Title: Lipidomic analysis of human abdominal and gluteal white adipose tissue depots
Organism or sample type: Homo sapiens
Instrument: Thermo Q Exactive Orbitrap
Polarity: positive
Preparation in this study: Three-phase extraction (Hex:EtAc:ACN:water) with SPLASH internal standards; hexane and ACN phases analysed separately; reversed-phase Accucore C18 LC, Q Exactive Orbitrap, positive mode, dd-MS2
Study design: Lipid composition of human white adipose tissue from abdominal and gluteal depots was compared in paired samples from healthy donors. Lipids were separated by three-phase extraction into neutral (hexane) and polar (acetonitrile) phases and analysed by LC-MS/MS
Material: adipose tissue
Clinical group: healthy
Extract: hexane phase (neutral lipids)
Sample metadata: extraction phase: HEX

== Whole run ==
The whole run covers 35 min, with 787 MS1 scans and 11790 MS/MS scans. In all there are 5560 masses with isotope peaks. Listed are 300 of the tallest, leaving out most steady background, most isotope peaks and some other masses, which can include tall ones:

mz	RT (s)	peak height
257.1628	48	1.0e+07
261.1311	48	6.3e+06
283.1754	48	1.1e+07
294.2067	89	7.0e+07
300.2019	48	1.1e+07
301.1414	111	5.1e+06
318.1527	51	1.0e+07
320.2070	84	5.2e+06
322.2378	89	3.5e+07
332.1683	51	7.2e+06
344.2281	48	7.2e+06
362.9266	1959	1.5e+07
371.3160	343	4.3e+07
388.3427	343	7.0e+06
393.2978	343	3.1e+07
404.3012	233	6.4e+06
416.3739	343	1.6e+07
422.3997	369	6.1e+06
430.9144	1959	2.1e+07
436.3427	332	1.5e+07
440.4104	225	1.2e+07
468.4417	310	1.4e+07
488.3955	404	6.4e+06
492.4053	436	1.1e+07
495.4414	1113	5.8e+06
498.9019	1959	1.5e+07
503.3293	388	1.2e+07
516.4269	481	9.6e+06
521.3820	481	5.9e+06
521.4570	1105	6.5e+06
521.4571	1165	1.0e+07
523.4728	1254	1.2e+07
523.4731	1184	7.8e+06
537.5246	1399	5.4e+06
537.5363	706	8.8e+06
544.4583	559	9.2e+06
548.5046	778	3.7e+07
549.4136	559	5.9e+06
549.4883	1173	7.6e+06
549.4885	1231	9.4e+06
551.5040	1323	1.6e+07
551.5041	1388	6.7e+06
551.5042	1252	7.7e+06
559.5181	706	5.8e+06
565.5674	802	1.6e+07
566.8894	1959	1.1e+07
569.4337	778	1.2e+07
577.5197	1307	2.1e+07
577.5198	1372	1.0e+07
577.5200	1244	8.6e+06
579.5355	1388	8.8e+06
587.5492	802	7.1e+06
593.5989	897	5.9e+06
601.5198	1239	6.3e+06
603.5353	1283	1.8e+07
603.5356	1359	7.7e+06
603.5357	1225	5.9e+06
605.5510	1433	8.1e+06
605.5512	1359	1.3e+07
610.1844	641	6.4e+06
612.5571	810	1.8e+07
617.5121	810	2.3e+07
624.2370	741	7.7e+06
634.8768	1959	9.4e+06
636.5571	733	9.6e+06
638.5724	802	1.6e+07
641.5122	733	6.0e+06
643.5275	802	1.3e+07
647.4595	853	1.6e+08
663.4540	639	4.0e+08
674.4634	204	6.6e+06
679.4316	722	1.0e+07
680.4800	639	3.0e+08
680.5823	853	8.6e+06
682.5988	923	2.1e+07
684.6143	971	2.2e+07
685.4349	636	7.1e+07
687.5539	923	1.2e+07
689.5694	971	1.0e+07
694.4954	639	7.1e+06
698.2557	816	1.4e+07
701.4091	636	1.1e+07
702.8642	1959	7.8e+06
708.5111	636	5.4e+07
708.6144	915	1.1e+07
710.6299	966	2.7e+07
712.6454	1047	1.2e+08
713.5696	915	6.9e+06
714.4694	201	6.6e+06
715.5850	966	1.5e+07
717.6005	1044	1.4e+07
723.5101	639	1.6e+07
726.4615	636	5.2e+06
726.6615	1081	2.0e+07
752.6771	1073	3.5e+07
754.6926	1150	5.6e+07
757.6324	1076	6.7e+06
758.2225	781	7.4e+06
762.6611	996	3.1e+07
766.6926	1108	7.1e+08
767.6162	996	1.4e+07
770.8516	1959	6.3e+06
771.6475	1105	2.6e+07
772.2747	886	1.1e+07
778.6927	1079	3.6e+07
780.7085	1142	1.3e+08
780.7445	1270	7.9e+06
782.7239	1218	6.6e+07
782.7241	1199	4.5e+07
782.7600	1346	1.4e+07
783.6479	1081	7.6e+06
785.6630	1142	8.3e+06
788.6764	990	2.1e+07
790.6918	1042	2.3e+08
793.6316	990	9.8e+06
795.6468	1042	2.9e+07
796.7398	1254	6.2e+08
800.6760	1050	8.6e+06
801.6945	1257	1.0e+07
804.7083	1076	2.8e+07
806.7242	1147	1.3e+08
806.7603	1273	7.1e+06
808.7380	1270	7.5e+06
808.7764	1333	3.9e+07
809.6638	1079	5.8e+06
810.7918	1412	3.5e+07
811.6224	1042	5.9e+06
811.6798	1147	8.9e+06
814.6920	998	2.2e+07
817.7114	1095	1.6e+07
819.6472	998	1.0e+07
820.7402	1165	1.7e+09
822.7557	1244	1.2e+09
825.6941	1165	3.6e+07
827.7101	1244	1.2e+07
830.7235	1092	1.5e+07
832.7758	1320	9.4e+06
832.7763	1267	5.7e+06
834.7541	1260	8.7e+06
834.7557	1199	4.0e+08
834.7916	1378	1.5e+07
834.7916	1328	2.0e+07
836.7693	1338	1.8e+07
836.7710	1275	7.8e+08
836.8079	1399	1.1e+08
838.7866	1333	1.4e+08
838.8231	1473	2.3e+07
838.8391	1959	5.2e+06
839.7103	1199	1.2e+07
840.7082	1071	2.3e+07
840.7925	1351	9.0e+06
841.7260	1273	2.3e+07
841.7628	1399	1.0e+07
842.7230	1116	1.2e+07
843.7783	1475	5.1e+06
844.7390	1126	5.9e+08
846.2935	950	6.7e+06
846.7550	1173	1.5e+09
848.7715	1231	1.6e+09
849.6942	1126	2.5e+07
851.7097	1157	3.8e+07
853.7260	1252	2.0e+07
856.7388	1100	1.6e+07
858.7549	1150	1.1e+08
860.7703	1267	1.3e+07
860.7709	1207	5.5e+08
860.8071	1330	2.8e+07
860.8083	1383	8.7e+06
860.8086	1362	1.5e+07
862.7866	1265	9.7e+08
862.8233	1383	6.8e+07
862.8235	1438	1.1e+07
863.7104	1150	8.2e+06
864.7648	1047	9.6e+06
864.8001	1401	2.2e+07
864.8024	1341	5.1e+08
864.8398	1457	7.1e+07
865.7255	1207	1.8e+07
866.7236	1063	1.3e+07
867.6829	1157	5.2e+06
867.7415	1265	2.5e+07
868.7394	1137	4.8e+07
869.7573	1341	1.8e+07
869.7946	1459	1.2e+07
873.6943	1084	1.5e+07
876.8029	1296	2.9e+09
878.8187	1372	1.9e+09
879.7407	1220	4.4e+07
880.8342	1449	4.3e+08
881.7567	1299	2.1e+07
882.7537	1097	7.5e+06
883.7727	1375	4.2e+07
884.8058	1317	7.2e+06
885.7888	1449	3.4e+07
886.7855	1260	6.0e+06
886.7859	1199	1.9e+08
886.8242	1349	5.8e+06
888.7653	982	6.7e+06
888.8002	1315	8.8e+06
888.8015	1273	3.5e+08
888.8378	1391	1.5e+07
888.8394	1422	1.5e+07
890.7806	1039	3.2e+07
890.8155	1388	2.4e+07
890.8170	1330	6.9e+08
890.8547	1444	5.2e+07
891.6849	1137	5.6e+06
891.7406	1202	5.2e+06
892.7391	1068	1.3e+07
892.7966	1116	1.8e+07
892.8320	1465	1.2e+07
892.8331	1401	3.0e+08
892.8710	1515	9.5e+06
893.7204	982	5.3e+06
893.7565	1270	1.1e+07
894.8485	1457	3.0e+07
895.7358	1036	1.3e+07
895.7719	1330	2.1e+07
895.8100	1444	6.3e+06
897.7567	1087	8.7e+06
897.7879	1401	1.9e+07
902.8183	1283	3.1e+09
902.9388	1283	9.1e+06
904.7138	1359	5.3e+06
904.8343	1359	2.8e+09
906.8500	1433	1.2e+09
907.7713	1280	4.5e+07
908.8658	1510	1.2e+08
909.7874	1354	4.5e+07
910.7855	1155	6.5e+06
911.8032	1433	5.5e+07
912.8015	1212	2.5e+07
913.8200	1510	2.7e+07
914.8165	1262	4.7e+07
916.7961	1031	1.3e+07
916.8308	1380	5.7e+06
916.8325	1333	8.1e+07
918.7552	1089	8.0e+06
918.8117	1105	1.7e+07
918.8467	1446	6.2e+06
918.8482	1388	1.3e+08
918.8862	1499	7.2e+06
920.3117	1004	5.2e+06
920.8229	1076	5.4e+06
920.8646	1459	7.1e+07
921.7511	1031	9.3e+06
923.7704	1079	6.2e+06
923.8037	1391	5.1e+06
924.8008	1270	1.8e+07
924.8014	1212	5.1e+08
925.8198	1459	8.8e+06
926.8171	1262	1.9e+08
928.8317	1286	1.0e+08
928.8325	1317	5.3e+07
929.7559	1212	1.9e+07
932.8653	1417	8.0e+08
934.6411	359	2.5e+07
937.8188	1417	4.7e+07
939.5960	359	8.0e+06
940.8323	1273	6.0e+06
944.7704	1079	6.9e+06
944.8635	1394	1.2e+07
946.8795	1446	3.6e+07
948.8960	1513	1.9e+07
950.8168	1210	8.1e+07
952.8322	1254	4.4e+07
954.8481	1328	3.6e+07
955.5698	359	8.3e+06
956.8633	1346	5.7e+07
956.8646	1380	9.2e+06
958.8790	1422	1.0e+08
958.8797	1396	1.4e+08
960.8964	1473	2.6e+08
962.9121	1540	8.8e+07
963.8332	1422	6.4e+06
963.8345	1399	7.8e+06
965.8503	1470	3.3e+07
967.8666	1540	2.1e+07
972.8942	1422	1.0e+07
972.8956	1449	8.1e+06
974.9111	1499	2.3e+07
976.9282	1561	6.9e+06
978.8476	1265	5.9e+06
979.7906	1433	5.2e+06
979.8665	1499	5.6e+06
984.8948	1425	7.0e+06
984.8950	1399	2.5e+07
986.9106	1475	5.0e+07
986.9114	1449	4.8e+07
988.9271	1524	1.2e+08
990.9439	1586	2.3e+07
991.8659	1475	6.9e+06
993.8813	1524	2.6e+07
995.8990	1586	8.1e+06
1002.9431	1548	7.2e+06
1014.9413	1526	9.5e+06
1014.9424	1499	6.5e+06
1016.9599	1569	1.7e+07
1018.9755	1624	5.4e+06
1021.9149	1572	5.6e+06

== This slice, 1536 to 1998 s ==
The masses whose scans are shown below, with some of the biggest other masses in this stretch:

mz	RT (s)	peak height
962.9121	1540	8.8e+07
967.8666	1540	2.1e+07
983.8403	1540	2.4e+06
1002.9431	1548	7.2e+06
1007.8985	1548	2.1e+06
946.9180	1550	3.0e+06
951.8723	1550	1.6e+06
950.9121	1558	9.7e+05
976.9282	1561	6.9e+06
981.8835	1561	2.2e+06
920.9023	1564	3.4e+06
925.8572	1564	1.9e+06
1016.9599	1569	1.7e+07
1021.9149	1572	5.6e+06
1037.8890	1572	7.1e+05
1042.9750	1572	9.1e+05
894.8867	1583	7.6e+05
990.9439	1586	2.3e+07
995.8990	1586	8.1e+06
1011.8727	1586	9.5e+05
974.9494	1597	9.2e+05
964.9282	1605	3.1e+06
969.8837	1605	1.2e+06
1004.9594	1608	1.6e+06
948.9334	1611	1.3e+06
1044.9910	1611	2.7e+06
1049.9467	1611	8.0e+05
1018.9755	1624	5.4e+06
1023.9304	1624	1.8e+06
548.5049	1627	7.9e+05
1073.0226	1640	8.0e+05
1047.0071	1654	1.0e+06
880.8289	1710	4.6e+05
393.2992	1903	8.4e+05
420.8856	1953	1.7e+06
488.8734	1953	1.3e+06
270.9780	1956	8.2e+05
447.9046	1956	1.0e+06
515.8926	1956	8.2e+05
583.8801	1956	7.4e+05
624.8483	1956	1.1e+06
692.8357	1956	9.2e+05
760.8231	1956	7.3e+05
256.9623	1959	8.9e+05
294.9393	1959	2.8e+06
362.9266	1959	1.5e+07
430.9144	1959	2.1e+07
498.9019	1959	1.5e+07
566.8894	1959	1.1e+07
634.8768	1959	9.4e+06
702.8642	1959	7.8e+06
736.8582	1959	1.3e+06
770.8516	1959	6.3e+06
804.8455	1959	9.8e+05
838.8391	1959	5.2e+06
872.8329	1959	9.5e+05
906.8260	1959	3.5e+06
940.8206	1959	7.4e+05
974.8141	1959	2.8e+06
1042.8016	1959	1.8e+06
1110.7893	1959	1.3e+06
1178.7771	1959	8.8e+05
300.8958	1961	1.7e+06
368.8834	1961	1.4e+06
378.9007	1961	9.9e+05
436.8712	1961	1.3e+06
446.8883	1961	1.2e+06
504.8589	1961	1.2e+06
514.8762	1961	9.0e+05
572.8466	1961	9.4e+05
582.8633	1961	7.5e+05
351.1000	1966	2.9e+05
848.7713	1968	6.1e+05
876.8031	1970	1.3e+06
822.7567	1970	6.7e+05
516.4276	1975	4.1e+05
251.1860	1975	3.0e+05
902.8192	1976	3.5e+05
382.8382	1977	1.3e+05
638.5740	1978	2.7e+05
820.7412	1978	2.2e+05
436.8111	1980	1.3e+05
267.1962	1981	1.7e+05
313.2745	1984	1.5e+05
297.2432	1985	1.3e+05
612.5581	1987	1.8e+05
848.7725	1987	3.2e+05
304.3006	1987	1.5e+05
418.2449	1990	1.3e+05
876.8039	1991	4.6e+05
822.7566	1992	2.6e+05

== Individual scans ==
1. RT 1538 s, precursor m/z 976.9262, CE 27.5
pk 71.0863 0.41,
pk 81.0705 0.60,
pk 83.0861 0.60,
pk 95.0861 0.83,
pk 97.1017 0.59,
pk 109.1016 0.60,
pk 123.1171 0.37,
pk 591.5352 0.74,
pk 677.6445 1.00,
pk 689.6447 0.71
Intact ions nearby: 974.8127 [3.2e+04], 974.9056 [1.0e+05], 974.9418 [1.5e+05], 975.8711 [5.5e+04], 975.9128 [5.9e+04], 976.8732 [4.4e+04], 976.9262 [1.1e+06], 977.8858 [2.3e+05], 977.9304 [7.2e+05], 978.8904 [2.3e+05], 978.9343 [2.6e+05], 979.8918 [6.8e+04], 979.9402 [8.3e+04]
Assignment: Lipid: TG 59:1 (C62H118O6, [M+NH4]+).
Annotated peaks:
689.6447: C45H85O4+
591.5352: C38H71O4+
123.1171: C9H15+
109.1016: C8H13+
97.1017: C7H13+
95.0861: C7H11+
83.0861: C6H11+
81.0705: C6H9+
71.0863: C5H11+

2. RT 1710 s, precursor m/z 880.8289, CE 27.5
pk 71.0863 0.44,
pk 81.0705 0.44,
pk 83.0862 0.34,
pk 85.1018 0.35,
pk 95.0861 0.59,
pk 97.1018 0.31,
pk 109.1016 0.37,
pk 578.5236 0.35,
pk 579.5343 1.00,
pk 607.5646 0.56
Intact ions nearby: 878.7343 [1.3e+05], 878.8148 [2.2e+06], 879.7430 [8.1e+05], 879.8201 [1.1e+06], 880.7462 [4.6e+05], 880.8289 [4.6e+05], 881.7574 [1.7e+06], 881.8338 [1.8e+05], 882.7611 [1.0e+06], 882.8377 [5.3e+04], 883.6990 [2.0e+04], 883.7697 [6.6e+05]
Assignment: Composition C55H110NO6+; not identified further. Class: Glycerolipids. The spectrum may be mixed.
Annotated peaks:
109.1016: C8H13+
97.1018: C7H13+
95.0861: C7H11+
85.1018: C6H13+
83.0862: C6H11+
81.0705: C6H9+
71.0863: C5H11+

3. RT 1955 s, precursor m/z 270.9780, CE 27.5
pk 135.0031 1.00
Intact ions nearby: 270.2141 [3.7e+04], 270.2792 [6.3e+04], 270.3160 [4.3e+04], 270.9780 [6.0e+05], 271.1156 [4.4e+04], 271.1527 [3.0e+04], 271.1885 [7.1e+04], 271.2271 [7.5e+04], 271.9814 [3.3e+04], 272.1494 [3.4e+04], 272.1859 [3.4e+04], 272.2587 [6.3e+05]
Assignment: Formula candidates: C5H8N2O7PS+ 0.10.

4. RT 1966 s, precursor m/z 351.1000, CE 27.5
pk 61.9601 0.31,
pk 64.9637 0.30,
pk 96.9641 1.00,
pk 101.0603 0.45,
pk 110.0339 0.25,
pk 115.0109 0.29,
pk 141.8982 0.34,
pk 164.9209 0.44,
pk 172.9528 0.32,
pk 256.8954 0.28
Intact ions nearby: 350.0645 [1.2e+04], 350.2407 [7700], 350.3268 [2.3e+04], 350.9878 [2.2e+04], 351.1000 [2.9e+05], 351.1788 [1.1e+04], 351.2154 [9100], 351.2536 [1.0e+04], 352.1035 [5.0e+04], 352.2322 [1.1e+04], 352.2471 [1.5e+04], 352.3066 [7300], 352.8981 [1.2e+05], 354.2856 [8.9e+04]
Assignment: Best ion formula, uncertain: C19H20KO4+. This ion alone may not settle the call. Some main peaks are unassigned, so the spectrum may be mixed.

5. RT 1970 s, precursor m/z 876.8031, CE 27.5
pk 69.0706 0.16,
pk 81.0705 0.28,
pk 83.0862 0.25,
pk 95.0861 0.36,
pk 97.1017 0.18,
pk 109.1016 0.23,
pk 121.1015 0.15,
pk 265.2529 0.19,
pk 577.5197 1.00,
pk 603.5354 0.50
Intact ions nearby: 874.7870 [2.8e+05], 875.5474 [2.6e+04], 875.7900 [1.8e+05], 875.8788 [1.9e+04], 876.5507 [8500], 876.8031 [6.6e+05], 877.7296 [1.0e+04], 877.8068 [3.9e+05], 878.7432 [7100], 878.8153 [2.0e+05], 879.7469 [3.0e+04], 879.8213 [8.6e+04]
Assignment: Lipid: TG 52:2 (C55H102O6, [M+NH4]+).
Annotated peaks:
603.5354: C39H71O4+
577.5197: C37H69O4+
265.2529: C18H33O+
109.1016: C8H13+
97.1017: C7H13+
95.0861: C7H11+
83.0862: C6H11+
81.0705: C6H9+
69.0706: C5H9+

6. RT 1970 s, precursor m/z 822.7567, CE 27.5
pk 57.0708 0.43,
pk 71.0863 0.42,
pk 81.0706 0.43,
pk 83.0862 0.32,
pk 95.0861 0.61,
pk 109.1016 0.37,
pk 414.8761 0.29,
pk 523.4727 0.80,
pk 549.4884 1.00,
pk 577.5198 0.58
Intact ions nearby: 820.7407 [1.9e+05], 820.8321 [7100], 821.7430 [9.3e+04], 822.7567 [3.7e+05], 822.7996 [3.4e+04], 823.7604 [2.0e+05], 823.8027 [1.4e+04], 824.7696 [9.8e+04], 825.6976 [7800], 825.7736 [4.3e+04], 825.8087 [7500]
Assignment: Level 3: TG 48:1 | C51H96O6 | [M+NH4]+. Sum composition; the individual chains are not resolved.
Annotated peaks:
577.5198: C37H69O4+
549.4884: C35H65O4+
523.4727: C33H63O4+
109.1016: C8H13+
95.0861: C7H11+
83.0862: C6H11+
81.0706: C6H9+
71.0863: C5H11+
57.0708: C4H9+

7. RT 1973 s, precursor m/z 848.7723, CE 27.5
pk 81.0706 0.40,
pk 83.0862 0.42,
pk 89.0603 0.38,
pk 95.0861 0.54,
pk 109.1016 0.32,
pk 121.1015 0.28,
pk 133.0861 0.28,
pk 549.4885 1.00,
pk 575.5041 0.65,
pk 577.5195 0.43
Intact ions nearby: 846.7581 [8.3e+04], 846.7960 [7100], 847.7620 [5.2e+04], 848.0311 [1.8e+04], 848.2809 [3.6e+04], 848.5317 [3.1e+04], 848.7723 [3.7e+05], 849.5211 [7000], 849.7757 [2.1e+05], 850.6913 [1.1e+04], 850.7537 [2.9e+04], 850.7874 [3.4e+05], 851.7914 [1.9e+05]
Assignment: triacylglycerol; TG 50:2; C53H98O6; [M+NH4]+.
Annotated peaks:
577.5195: C37H69O4+
575.5041: C37H67O4+
549.4885: C35H65O4+
109.1016: C8H13+
95.0861: C7H11+
83.0862: C6H11+
81.0706: C6H9+

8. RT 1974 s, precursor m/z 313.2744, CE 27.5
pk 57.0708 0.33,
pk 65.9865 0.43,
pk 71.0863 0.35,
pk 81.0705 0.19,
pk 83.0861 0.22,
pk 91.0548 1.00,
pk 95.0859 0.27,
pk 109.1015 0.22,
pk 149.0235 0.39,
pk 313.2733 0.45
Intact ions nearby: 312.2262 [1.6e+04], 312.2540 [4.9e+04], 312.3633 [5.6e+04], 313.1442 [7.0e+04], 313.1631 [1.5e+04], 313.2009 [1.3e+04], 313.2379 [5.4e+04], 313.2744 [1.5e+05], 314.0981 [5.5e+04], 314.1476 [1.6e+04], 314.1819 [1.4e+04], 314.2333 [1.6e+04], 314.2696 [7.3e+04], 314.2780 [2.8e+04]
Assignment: Composition C19H37O3+; not identified further. Possibly formed in the source.
Annotated peaks:
313.2733: precursor
109.1015: C8H13+
95.0859: C7H11+
91.0548: C7H7+
83.0861: C6H11+
81.0705: C6H9+
71.0863: C5H11+
57.0708: C4H9+

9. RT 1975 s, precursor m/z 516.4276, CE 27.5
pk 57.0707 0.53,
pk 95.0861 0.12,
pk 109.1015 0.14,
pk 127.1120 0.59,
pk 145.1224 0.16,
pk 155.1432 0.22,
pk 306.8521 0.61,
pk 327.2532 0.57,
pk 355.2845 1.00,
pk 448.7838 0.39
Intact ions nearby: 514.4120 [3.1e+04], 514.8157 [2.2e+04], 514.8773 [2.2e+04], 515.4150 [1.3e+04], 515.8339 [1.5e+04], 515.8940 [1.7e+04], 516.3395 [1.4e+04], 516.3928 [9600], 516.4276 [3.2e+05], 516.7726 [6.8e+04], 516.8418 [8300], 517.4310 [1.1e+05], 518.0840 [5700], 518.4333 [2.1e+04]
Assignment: Ion C29H58NO6+, likely [M+NH4]+ of C29H54O6; structure open. Class: Glycerolipids.
Annotated peaks:
355.2845: C21H39O4+
327.2532: C19H35O4+
155.1432: C10H19O+
145.1224: C8H17O2+
127.1120: C8H15O+
109.1015: C8H13+
95.0861: C7H11+
57.0707: C4H9+

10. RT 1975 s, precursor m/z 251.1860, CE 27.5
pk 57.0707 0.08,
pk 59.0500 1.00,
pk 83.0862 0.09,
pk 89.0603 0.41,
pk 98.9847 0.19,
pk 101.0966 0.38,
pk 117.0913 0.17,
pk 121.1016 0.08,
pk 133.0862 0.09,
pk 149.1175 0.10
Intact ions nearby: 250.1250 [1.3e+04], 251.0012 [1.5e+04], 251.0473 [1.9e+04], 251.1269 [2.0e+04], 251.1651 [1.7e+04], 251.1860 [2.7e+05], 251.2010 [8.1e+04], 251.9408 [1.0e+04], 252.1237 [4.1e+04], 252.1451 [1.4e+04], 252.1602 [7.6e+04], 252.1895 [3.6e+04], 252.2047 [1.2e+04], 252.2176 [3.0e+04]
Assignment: Ion C12H27O5+, likely [M+H]+ of C12H26O5; structure open.
Annotated peaks:
149.1175: C7H17O3+
133.0862: C6H13O3+
117.0913: C6H13O2+
101.0966: C6H13O+
89.0603: C4H9O2+
83.0862: C6H11+
59.0500: C3H7O+
57.0707: C4H9+

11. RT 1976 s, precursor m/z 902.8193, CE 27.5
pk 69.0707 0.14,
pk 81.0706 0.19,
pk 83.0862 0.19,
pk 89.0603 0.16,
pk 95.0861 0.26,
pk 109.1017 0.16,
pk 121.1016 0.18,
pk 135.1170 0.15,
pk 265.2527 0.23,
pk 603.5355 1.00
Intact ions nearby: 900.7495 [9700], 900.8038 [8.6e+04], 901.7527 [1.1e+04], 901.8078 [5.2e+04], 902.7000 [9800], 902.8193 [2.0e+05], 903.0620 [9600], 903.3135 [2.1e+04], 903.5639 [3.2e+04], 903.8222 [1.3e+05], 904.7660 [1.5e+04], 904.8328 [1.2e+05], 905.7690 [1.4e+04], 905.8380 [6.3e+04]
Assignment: Level 3: TG 54:3 | C57H104O6 | [M+NH4]+. Only the total of carbons and double bonds is known.
Annotated peaks:
603.5355: C39H71O4+
265.2527: C18H33O+
109.1017: C8H13+
95.0861: C7H11+
83.0862: C6H11+
81.0706: C6H9+
69.0707: C5H9+

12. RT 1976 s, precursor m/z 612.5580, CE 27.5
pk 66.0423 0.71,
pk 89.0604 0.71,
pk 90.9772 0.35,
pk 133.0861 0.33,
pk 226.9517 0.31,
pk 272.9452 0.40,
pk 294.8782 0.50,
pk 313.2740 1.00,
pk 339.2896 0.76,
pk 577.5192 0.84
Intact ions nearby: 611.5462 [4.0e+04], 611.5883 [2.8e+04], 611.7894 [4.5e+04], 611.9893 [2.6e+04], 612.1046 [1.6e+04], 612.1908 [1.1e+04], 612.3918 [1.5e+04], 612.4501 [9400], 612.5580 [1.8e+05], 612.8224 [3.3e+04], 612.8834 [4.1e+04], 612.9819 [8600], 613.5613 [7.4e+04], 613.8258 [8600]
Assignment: [M+NH4]+ of DG 16:0_18:1, C37H70O5 (rule-based lipid annotation).
Annotated peaks:
339.2896: C21H39O3+
313.2740: C19H37O3+

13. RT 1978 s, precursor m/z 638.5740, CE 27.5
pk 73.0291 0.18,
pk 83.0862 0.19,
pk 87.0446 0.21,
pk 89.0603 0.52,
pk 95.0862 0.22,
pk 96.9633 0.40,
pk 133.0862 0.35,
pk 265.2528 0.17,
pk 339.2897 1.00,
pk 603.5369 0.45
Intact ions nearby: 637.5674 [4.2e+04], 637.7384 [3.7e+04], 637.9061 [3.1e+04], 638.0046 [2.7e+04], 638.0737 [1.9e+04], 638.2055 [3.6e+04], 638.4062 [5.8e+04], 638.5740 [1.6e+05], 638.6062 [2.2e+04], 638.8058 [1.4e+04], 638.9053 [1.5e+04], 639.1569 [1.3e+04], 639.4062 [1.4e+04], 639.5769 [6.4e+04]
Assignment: Ion C39H76NO5+, likely [M+NH4]+ of C39H72O5; structure open. Class: Glycerolipids.
Annotated peaks:
603.5369: C39H71O4+
339.2897: C21H39O3+
265.2528: C18H33O+
95.0862: C7H11+
87.0446: C4H7O2+
83.0862: C6H11+
73.0291: C3H5O2+

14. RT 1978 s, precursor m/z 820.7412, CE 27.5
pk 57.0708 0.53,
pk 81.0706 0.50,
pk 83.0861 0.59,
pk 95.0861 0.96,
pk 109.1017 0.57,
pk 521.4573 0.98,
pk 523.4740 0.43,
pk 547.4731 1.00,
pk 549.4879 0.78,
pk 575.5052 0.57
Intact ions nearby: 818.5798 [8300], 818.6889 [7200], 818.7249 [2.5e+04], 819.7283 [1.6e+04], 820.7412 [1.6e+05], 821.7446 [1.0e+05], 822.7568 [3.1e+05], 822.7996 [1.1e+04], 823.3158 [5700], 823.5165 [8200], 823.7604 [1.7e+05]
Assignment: [M+NH4]+ of TG 48:2, C51H94O6 (rule-based lipid annotation).
Annotated peaks:
575.5052: C37H67O4+
547.4731: C35H63O4+
523.4740: C33H63O4+
521.4573: C33H61O4+
109.1017: C8H13+
95.0861: C7H11+
83.0861: C6H11+
81.0706: C6H9+
57.0708: C4H9+

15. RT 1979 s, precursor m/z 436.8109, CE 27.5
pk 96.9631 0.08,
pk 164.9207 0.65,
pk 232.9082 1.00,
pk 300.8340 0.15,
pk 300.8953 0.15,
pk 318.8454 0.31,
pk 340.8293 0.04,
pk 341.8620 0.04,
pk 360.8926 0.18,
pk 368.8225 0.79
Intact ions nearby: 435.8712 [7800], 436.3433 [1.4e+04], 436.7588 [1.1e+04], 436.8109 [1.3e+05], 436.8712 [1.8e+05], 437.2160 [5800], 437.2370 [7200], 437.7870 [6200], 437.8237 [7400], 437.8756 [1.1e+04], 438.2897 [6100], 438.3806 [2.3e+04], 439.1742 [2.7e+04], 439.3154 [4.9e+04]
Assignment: Likely inorganic or metal-containing ion. The spectrum may be mixed.

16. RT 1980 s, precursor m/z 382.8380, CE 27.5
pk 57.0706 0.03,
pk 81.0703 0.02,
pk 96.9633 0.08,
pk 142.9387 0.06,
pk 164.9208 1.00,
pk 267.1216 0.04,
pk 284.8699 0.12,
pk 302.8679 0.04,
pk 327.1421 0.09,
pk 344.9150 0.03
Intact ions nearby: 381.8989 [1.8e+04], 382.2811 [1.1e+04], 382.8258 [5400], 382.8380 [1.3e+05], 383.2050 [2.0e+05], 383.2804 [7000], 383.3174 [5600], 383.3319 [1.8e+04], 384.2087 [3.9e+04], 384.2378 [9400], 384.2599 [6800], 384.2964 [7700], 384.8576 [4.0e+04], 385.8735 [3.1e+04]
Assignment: Likely inorganic or metal-containing ion. The spectrum may be mixed.

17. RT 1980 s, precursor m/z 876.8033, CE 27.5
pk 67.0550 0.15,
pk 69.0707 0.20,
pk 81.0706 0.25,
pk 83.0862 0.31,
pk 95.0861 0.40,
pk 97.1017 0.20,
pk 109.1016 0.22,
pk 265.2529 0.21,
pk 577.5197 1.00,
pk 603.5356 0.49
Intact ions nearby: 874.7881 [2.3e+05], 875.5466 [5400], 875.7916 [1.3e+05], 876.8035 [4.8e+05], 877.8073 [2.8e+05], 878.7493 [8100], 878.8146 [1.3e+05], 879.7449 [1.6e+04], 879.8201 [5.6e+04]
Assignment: Level 3: TG 52:2 | C55H102O6 | [M+NH4]+.
Annotated peaks:
603.5356: C39H71O4+
577.5197: C37H69O4+
265.2529: C18H33O+
109.1016: C8H13+
97.1017: C7H13+
95.0861: C7H11+
83.0862: C6H11+
81.0706: C6H9+
69.0707: C5H9+
67.0550: C5H7+

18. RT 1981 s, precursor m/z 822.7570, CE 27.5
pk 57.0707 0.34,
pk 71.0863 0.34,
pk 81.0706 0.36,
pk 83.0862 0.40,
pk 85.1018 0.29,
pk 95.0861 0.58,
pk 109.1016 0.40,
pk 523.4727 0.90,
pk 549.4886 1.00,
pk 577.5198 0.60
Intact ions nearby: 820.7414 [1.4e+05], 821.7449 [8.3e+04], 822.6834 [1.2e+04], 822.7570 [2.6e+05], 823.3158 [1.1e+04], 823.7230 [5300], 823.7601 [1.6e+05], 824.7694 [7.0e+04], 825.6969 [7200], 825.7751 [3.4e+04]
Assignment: Level 3: TG 48:1 | C51H96O6 | [M+NH4]+.
Annotated peaks:
577.5198: C37H69O4+
549.4886: C35H65O4+
523.4727: C33H63O4+
109.1016: C8H13+
95.0861: C7H11+
85.1018: C6H13+
83.0862: C6H11+
81.0706: C6H9+
71.0863: C5H11+
57.0707: C4H9+

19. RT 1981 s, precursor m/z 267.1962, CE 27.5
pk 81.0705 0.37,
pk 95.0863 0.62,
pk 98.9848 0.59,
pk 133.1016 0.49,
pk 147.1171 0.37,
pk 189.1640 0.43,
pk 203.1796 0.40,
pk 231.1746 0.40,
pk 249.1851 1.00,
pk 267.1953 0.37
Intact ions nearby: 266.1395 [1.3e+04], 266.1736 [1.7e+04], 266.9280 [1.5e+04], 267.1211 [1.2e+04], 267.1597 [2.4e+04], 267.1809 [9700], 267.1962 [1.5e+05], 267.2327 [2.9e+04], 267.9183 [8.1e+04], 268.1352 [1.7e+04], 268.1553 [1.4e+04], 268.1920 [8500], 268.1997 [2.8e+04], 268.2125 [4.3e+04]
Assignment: Composition C16H27O3+; not identified further.
Annotated peaks:
267.1953: precursor
249.1851: C16H25O2+
231.1746: C16H23O+
203.1796: C15H23+
189.1640: C14H21+
147.1171: C11H15+
133.1016: C10H13+
95.0863: C7H11+
81.0705: C6H9+

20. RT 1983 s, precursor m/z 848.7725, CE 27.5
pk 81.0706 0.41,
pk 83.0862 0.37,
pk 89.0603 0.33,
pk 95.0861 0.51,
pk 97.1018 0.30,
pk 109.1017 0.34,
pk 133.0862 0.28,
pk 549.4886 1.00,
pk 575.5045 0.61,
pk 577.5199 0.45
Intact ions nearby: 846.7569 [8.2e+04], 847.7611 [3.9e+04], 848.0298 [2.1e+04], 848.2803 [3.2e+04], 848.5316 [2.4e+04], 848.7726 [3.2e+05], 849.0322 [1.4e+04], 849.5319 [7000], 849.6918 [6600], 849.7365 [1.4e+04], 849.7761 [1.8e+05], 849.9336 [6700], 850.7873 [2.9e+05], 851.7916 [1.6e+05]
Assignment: [M+NH4]+ of TG 50:2, C53H98O6 (rule-based lipid annotation).
Annotated peaks:
577.5199: C37H69O4+
575.5045: C37H67O4+
549.4886: C35H65O4+
109.1017: C8H13+
97.1018: C7H13+
95.0861: C7H11+
83.0862: C6H11+
81.0706: C6H9+

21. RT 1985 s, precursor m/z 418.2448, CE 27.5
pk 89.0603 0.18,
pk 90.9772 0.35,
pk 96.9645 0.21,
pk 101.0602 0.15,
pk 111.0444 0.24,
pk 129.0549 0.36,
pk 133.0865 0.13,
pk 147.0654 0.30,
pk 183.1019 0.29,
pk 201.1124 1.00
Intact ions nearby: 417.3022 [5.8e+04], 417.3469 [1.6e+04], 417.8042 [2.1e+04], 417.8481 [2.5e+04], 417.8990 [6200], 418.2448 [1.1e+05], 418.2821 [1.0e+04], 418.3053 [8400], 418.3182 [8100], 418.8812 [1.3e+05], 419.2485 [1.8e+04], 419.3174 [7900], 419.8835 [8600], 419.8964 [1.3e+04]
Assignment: Composition C20H36NO8+; not identified further.
Annotated peaks:
201.1124: C10H17O4+
183.1019: C10H15O3+
147.0654: C6H11O4+
133.0865: C6H13O3+
129.0549: C6H9O3+
111.0444: C6H7O2+
101.0602: C5H9O2+
89.0603: C4H9O2+

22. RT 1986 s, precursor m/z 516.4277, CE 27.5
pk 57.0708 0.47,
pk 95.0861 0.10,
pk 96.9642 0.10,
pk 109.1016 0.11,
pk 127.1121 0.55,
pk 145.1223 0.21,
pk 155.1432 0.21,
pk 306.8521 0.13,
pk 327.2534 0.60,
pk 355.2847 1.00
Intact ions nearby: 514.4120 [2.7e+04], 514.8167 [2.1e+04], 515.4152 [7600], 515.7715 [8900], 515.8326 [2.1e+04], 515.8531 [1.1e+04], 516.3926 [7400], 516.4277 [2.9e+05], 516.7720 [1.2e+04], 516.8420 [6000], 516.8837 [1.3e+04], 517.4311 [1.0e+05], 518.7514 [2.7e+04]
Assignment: Ion C29H58NO6+, likely [M+NH4]+ of C29H54O6; structure open. Class: Glycerolipids.
Annotated peaks:
355.2847: C21H39O4+
327.2534: C19H35O4+
155.1432: C10H19O+
145.1223: C8H17O2+
127.1121: C8H15O+
109.1016: C8H13+
95.0861: C7H11+
57.0708: C4H9+

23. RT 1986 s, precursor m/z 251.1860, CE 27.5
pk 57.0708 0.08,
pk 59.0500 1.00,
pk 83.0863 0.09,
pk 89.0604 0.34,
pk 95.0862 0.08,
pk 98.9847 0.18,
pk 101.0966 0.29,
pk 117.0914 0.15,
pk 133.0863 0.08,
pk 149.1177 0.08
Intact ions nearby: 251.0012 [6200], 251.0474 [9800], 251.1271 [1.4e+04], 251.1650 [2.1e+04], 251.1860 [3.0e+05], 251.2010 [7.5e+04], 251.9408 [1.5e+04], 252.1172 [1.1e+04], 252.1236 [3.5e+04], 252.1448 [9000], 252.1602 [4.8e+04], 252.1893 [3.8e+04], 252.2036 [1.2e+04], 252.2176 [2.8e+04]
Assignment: Ion C12H27O5+, likely [M+H]+ of C12H26O5; structure open.
Annotated peaks:
149.1177: C7H17O3+
133.0863: C6H13O3+
117.0914: C6H13O2+
101.0966: C6H13O+
95.0862: C7H11+
89.0604: C4H9O2+
83.0863: C6H11+
59.0500: C3H7O+
57.0708: C4H9+

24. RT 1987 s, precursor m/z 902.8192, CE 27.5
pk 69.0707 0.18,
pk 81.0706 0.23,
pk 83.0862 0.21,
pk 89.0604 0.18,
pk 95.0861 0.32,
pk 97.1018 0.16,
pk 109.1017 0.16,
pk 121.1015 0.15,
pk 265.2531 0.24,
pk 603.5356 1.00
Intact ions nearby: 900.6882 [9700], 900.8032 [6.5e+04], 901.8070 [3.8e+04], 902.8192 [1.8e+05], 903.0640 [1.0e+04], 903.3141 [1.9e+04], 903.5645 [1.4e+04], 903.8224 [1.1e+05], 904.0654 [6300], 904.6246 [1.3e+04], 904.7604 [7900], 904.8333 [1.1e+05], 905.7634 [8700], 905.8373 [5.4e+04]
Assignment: Level 3: TG 54:3 | C57H104O6 | [M+NH4]+. Only the total of carbons and double bonds is known.
Annotated peaks:
603.5356: C39H71O4+
265.2531: C18H33O+
109.1017: C8H13+
97.1018: C7H13+
95.0861: C7H11+
83.0862: C6H11+
81.0706: C6H9+
69.0707: C5H9+

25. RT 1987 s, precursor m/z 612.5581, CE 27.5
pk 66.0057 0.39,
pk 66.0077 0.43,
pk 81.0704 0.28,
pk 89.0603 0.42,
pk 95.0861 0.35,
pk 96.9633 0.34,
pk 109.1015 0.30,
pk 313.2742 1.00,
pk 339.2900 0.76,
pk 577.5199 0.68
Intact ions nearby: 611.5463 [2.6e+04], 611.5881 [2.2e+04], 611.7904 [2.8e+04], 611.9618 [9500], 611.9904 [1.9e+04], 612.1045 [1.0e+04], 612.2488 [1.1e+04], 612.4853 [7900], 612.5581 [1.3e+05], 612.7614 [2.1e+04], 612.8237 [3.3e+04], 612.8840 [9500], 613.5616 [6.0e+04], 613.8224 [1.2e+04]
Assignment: Lipid: DG 16:0_18:1 (C37H70O5, [M+NH4]+). Double-bond positions are not determined.
Annotated peaks:
577.5199: C37H69O4+
339.2900: C21H39O3+
313.2742: C19H37O3+
109.1015: C8H13+
95.0861: C7H11+
81.0704: C6H9+

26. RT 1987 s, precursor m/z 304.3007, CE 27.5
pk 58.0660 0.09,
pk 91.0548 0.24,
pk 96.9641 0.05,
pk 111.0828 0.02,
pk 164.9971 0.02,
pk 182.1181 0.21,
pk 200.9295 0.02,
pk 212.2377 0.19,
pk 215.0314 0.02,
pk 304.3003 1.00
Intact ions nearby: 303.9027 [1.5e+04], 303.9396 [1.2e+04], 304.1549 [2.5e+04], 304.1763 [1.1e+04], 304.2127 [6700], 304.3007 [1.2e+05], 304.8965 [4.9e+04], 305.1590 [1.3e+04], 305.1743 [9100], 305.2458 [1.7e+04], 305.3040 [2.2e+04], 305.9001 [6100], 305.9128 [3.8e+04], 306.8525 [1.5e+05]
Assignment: Benzododecinium, CCCCCCCCCCCC[N+](C)(C)Cc1ccccc1 or a close isomer (C21H38N, [M]+). Class: Benzene and substituted derivatives.
Annotated peaks:
304.3003: precursor
212.2377: C14H30N+
91.0548: C7H7+
58.0660: C3H8N+

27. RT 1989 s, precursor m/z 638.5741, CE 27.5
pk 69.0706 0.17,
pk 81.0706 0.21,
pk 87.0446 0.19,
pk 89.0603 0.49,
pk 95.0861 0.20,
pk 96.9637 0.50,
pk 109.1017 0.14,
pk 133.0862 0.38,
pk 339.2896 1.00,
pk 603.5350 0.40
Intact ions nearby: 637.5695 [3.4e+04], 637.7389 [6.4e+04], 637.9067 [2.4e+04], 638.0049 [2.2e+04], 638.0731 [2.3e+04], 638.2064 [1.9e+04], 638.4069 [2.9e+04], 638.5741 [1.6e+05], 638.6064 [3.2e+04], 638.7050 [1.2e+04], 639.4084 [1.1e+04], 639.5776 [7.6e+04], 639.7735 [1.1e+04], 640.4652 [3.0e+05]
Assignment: Level 3: DG 18:1_18:1 | C39H72O5 | [M+NH4]+. Chain lengths come from the fragments; sn-positions and double-bond positions are open.
Annotated peaks:
603.5350: C39H71O4+
339.2896: C21H39O3+
109.1017: C8H13+
95.0861: C7H11+
87.0446: C4H7O2+
81.0706: C6H9+
69.0706: C5H9+

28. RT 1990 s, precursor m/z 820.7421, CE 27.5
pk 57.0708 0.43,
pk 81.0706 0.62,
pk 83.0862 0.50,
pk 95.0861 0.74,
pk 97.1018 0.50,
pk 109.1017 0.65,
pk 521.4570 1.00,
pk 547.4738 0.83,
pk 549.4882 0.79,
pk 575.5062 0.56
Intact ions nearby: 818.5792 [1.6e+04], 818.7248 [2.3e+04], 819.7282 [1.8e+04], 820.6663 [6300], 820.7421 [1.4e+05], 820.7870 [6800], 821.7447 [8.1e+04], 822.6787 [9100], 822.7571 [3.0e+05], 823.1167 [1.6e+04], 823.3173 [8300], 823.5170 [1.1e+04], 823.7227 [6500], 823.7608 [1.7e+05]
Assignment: Level 3: TG 48:2 | C51H94O6 | [M+NH4]+.
Annotated peaks:
575.5062: C37H67O4+
549.4882: C35H65O4+
547.4738: C35H63O4+
521.4570: C33H61O4+
109.1017: C8H13+
97.1018: C7H13+
95.0861: C7H11+
83.0862: C6H11+
81.0706: C6H9+
57.0708: C4H9+

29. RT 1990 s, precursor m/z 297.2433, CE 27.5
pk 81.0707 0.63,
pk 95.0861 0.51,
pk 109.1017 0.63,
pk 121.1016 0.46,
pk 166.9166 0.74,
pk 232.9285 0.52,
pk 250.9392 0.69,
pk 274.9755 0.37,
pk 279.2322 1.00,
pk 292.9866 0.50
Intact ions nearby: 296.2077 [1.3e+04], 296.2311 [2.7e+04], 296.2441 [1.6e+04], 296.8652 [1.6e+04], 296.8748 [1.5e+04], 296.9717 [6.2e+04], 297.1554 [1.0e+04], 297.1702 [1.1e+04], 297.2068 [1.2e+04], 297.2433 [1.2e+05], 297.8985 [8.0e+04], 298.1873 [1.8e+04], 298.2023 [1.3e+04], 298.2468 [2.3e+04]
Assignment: Composition C18H33O3+; not identified further.
Annotated peaks:
279.2322: C18H31O2+
109.1017: C8H13+
95.0861: C7H11+
81.0707: C6H9+

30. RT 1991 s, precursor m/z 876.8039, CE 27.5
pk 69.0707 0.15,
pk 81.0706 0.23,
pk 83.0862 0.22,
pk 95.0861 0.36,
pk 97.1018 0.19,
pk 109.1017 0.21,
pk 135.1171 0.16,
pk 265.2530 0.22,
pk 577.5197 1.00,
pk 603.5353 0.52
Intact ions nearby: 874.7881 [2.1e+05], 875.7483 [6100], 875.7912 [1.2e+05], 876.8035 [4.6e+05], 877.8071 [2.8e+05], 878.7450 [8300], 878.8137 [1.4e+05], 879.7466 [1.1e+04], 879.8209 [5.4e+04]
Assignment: Lipid: TG 52:2 (C55H102O6, [M+NH4]+).
Annotated peaks:
603.5353: C39H71O4+
577.5197: C37H69O4+
265.2530: C18H33O+
109.1017: C8H13+
97.1018: C7H13+
95.0861: C7H11+
83.0862: C6H11+
81.0706: C6H9+
69.0707: C5H9+

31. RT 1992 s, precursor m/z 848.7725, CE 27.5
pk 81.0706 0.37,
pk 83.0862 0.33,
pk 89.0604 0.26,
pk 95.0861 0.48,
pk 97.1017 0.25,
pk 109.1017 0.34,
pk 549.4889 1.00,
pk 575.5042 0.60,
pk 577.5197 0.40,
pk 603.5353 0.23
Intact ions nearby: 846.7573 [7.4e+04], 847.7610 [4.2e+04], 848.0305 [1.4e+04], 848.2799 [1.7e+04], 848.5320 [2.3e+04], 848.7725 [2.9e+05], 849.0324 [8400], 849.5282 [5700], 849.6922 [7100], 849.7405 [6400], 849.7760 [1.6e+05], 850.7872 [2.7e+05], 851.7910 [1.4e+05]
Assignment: triacylglycerol; TG 50:2; C53H98O6; [M+NH4]+. Only the total of carbons and double bonds is known.
Annotated peaks:
603.5353: C39H71O4+
577.5197: C37H69O4+
575.5042: C37H67O4+
549.4889: C35H65O4+
109.1017: C8H13+
97.1017: C7H13+
95.0861: C7H11+
83.0862: C6H11+
81.0706: C6H9+

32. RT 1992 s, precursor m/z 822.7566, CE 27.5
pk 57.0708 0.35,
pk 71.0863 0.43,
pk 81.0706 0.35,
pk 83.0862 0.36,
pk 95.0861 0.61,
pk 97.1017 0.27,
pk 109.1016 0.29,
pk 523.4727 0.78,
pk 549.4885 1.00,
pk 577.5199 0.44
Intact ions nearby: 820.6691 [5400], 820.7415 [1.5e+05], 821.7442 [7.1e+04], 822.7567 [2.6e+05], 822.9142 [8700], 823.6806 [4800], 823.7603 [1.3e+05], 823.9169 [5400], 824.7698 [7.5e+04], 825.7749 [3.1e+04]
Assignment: triacylglycerol; TG 48:1; C51H96O6; [M+NH4]+.
Annotated peaks:
577.5199: C37H69O4+
549.4885: C35H65O4+
523.4727: C33H63O4+
109.1016: C8H13+
97.1017: C7H13+
95.0861: C7H11+
83.0862: C6H11+
81.0706: C6H9+
71.0863: C5H11+
57.0708: C4H9+

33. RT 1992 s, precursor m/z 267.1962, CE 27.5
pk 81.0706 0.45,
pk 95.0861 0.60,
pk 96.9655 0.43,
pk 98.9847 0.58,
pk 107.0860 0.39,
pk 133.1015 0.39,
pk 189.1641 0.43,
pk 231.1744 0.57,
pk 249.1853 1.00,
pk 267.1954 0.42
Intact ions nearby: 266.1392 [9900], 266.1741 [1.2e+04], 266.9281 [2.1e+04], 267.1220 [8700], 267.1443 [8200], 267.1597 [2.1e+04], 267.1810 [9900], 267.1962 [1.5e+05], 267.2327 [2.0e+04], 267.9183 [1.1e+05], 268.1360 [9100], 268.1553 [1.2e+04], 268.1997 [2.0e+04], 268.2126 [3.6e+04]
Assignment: Composition C16H27O3+; not identified further.
Annotated peaks:
267.1954: precursor
249.1853: C16H25O2+
231.1744: C16H23O+
189.1641: C14H21+
133.1015: C10H13+
107.0860: C8H11+
95.0861: C7H11+
81.0706: C6H9+

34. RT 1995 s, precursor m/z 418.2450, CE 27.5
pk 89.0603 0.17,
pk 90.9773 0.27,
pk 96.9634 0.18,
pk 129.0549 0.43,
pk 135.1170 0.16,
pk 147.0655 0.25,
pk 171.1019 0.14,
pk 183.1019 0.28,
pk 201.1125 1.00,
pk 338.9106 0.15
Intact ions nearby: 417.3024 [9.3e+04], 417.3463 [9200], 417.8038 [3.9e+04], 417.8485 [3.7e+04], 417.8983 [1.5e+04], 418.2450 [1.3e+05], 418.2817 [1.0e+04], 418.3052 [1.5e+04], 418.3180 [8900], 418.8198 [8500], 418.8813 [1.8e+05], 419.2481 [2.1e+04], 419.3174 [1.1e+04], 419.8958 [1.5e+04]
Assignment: Composition C20H36NO8+; not identified further.
Annotated peaks:
201.1125: C10H17O4+
183.1019: C10H15O3+
171.1019: C9H15O3+
147.0655: C6H11O4+
129.0549: C6H9O3+
89.0603: C4H9O2+

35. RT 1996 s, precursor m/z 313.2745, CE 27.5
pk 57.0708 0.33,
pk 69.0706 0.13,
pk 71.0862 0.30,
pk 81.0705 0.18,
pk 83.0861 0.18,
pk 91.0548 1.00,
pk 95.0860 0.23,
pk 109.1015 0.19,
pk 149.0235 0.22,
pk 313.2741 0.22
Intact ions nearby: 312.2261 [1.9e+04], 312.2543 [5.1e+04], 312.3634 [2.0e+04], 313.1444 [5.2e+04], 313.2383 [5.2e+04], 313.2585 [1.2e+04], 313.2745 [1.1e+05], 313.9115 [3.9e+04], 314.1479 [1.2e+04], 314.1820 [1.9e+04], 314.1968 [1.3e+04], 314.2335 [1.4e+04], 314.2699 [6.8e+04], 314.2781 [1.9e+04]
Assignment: Composition C19H37O3+; not identified further. Possibly formed in the source.
Annotated peaks:
313.2741: precursor
109.1015: C8H13+
95.0860: C7H11+
91.0548: C7H7+
83.0861: C6H11+
81.0705: C6H9+
71.0862: C5H11+
69.0706: C5H9+
57.0708: C4H9+

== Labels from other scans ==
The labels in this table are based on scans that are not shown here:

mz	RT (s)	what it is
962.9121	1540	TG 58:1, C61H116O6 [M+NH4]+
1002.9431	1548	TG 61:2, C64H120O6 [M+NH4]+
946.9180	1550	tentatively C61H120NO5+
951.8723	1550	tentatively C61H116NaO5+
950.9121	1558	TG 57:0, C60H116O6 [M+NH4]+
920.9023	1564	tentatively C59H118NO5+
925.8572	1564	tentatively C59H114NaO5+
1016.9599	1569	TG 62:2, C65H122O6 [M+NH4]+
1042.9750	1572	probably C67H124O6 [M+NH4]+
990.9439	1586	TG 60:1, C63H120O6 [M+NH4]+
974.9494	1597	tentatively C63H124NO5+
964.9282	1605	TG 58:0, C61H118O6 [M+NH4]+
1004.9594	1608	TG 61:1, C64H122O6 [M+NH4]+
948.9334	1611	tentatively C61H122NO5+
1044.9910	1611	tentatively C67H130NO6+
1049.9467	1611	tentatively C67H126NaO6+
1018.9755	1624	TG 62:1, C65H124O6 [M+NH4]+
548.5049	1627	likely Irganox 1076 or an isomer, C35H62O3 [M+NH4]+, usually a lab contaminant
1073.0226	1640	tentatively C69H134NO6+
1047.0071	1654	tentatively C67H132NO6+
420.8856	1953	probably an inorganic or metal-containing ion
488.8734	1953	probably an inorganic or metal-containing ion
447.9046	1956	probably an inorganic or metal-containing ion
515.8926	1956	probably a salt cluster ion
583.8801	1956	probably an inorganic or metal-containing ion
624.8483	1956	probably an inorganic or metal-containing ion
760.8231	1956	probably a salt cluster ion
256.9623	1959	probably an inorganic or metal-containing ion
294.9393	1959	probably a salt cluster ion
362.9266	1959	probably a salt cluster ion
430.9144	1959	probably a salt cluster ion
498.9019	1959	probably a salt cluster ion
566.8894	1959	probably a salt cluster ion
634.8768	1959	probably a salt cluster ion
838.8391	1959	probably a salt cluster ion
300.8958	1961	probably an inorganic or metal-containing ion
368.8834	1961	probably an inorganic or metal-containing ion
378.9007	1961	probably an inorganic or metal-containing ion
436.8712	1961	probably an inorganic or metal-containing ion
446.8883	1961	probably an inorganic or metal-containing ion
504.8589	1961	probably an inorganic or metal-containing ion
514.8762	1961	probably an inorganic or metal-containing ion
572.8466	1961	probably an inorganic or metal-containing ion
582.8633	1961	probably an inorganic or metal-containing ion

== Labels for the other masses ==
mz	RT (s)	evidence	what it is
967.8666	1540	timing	probably [M+Na]+ of the molecule that gives 962.9121 (TG 58:1)
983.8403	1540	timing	probably [M+K]+ of the molecule that gives 962.9121 (TG 58:1)
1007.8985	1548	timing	probably [M+Na]+ of the molecule that gives 1002.9431 (TG 61:2)
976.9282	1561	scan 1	TG 59:1, C62H118O6 [M+NH4]+
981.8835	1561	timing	probably [M+Na]+ of the molecule that gives 976.9282 (TG 59:1)
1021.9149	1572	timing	probably [M+Na]+ of the molecule that gives 1016.9599 (TG 62:2)
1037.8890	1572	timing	probably [M+K]+ of the molecule that gives 1016.9599 (TG 62:2)
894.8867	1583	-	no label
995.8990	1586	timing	probably [M+Na]+ of the molecule that gives 990.9439 (TG 60:1)
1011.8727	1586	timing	probably [M+K]+ of the molecule that gives 990.9439 (TG 60:1)
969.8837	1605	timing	probably [M+Na]+ of the molecule that gives 964.9282 (TG 58:0)
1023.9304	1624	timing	probably [M+Na]+ of the molecule that gives 1018.9755 (TG 62:1)
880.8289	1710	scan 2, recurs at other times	C55H110NO6+ (the spectrum may be mixed) (perhaps background, or a peak's tail)
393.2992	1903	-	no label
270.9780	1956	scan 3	no label
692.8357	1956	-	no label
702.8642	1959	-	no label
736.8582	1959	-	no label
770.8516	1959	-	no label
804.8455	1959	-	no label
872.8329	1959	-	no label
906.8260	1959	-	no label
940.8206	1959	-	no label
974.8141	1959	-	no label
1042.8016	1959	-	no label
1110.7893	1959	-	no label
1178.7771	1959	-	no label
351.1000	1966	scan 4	tentatively C19H20KO4+ (the spectrum may be mixed)
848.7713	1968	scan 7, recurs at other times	TG 50:2, C53H98O6 [M+NH4]+ (perhaps background, or a peak's tail)
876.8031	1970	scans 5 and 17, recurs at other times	TG 52:2, C55H102O6 [M+NH4]+ (perhaps background, or a peak's tail)
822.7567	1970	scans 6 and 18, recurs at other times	TG 48:1, C51H96O6 [M+NH4]+ (perhaps background, or a peak's tail)
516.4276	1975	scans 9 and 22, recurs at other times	probably C29H54O6 [M+NH4]+ (perhaps background, or a peak's tail)
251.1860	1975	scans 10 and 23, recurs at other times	probably C12H26O5 [M+H]+ (perhaps background, or a peak's tail)
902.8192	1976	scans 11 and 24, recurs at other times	TG 54:3, C57H104O6 [M+NH4]+ (perhaps background, or a peak's tail)
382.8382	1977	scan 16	probably an inorganic or metal-containing ion
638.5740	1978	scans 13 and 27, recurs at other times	DG 18:1_18:1, C39H72O5 [M+NH4]+ (perhaps background, or a peak's tail)
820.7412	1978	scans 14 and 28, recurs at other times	TG 48:2, C51H94O6 [M+NH4]+ (perhaps background, or a peak's tail)
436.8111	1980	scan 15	probably an inorganic or metal-containing ion
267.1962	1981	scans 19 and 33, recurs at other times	C16H27O3+ (perhaps background, or a peak's tail)
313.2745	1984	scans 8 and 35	C19H37O3+
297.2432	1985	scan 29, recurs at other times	C18H33O3+ (perhaps background, or a peak's tail)
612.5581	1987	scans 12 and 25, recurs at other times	DG 16:0_18:1, C37H70O5 [M+NH4]+ (perhaps background, or a peak's tail)
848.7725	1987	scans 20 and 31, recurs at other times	TG 50:2, C53H98O6 [M+NH4]+ (perhaps background, or a peak's tail)
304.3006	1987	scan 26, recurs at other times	Benzododecinium or an isomer, C21H38N [M]+, usually a lab contaminant (perhaps background, or a peak's tail)
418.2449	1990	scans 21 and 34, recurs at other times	C20H36NO8+ (perhaps background, or a peak's tail)
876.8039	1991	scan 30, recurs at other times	TG 52:2, C55H102O6 [M+NH4]+ (perhaps background, or a peak's tail)
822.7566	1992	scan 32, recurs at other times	TG 48:1, C51H96O6 [M+NH4]+ (perhaps background, or a peak's tail)

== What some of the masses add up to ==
- At 1540 s, 3 masses probably come from one molecule, TG 58:1 (C61H116O6): 962.9121 [M+NH4]+, 967.8666 [M+Na]+ and 983.8403 [M+K]+.
- At 1548 s, 2 masses probably come from one molecule, TG 61:2 (C64H120O6): 1002.9431 [M+NH4]+ and 1007.8985 [M+Na]+.
- At 1561 s, 2 masses probably come from one molecule, TG 59:1 (C62H118O6): 976.9282 [M+NH4]+ and 981.8835 [M+Na]+.
- At 1569 s, 3 masses probably come from one molecule, TG 62:2 (C65H122O6): 1016.9599 [M+NH4]+, 1021.9149 [M+Na]+ and 1037.8890 [M+K]+.
- At 1586 s, 3 masses probably come from one molecule, TG 60:1 (C63H120O6): 990.9439 [M+NH4]+, 995.8990 [M+Na]+ and 1011.8727 [M+K]+.
- At 1605 s, 2 masses probably come from one molecule, TG 58:0 (C61H118O6): 964.9282 [M+NH4]+ and 969.8837 [M+Na]+.
- At 1624 s, 2 masses probably come from one molecule, TG 62:1 (C65H124O6): 1018.9755 [M+NH4]+ and 1023.9304 [M+Na]+.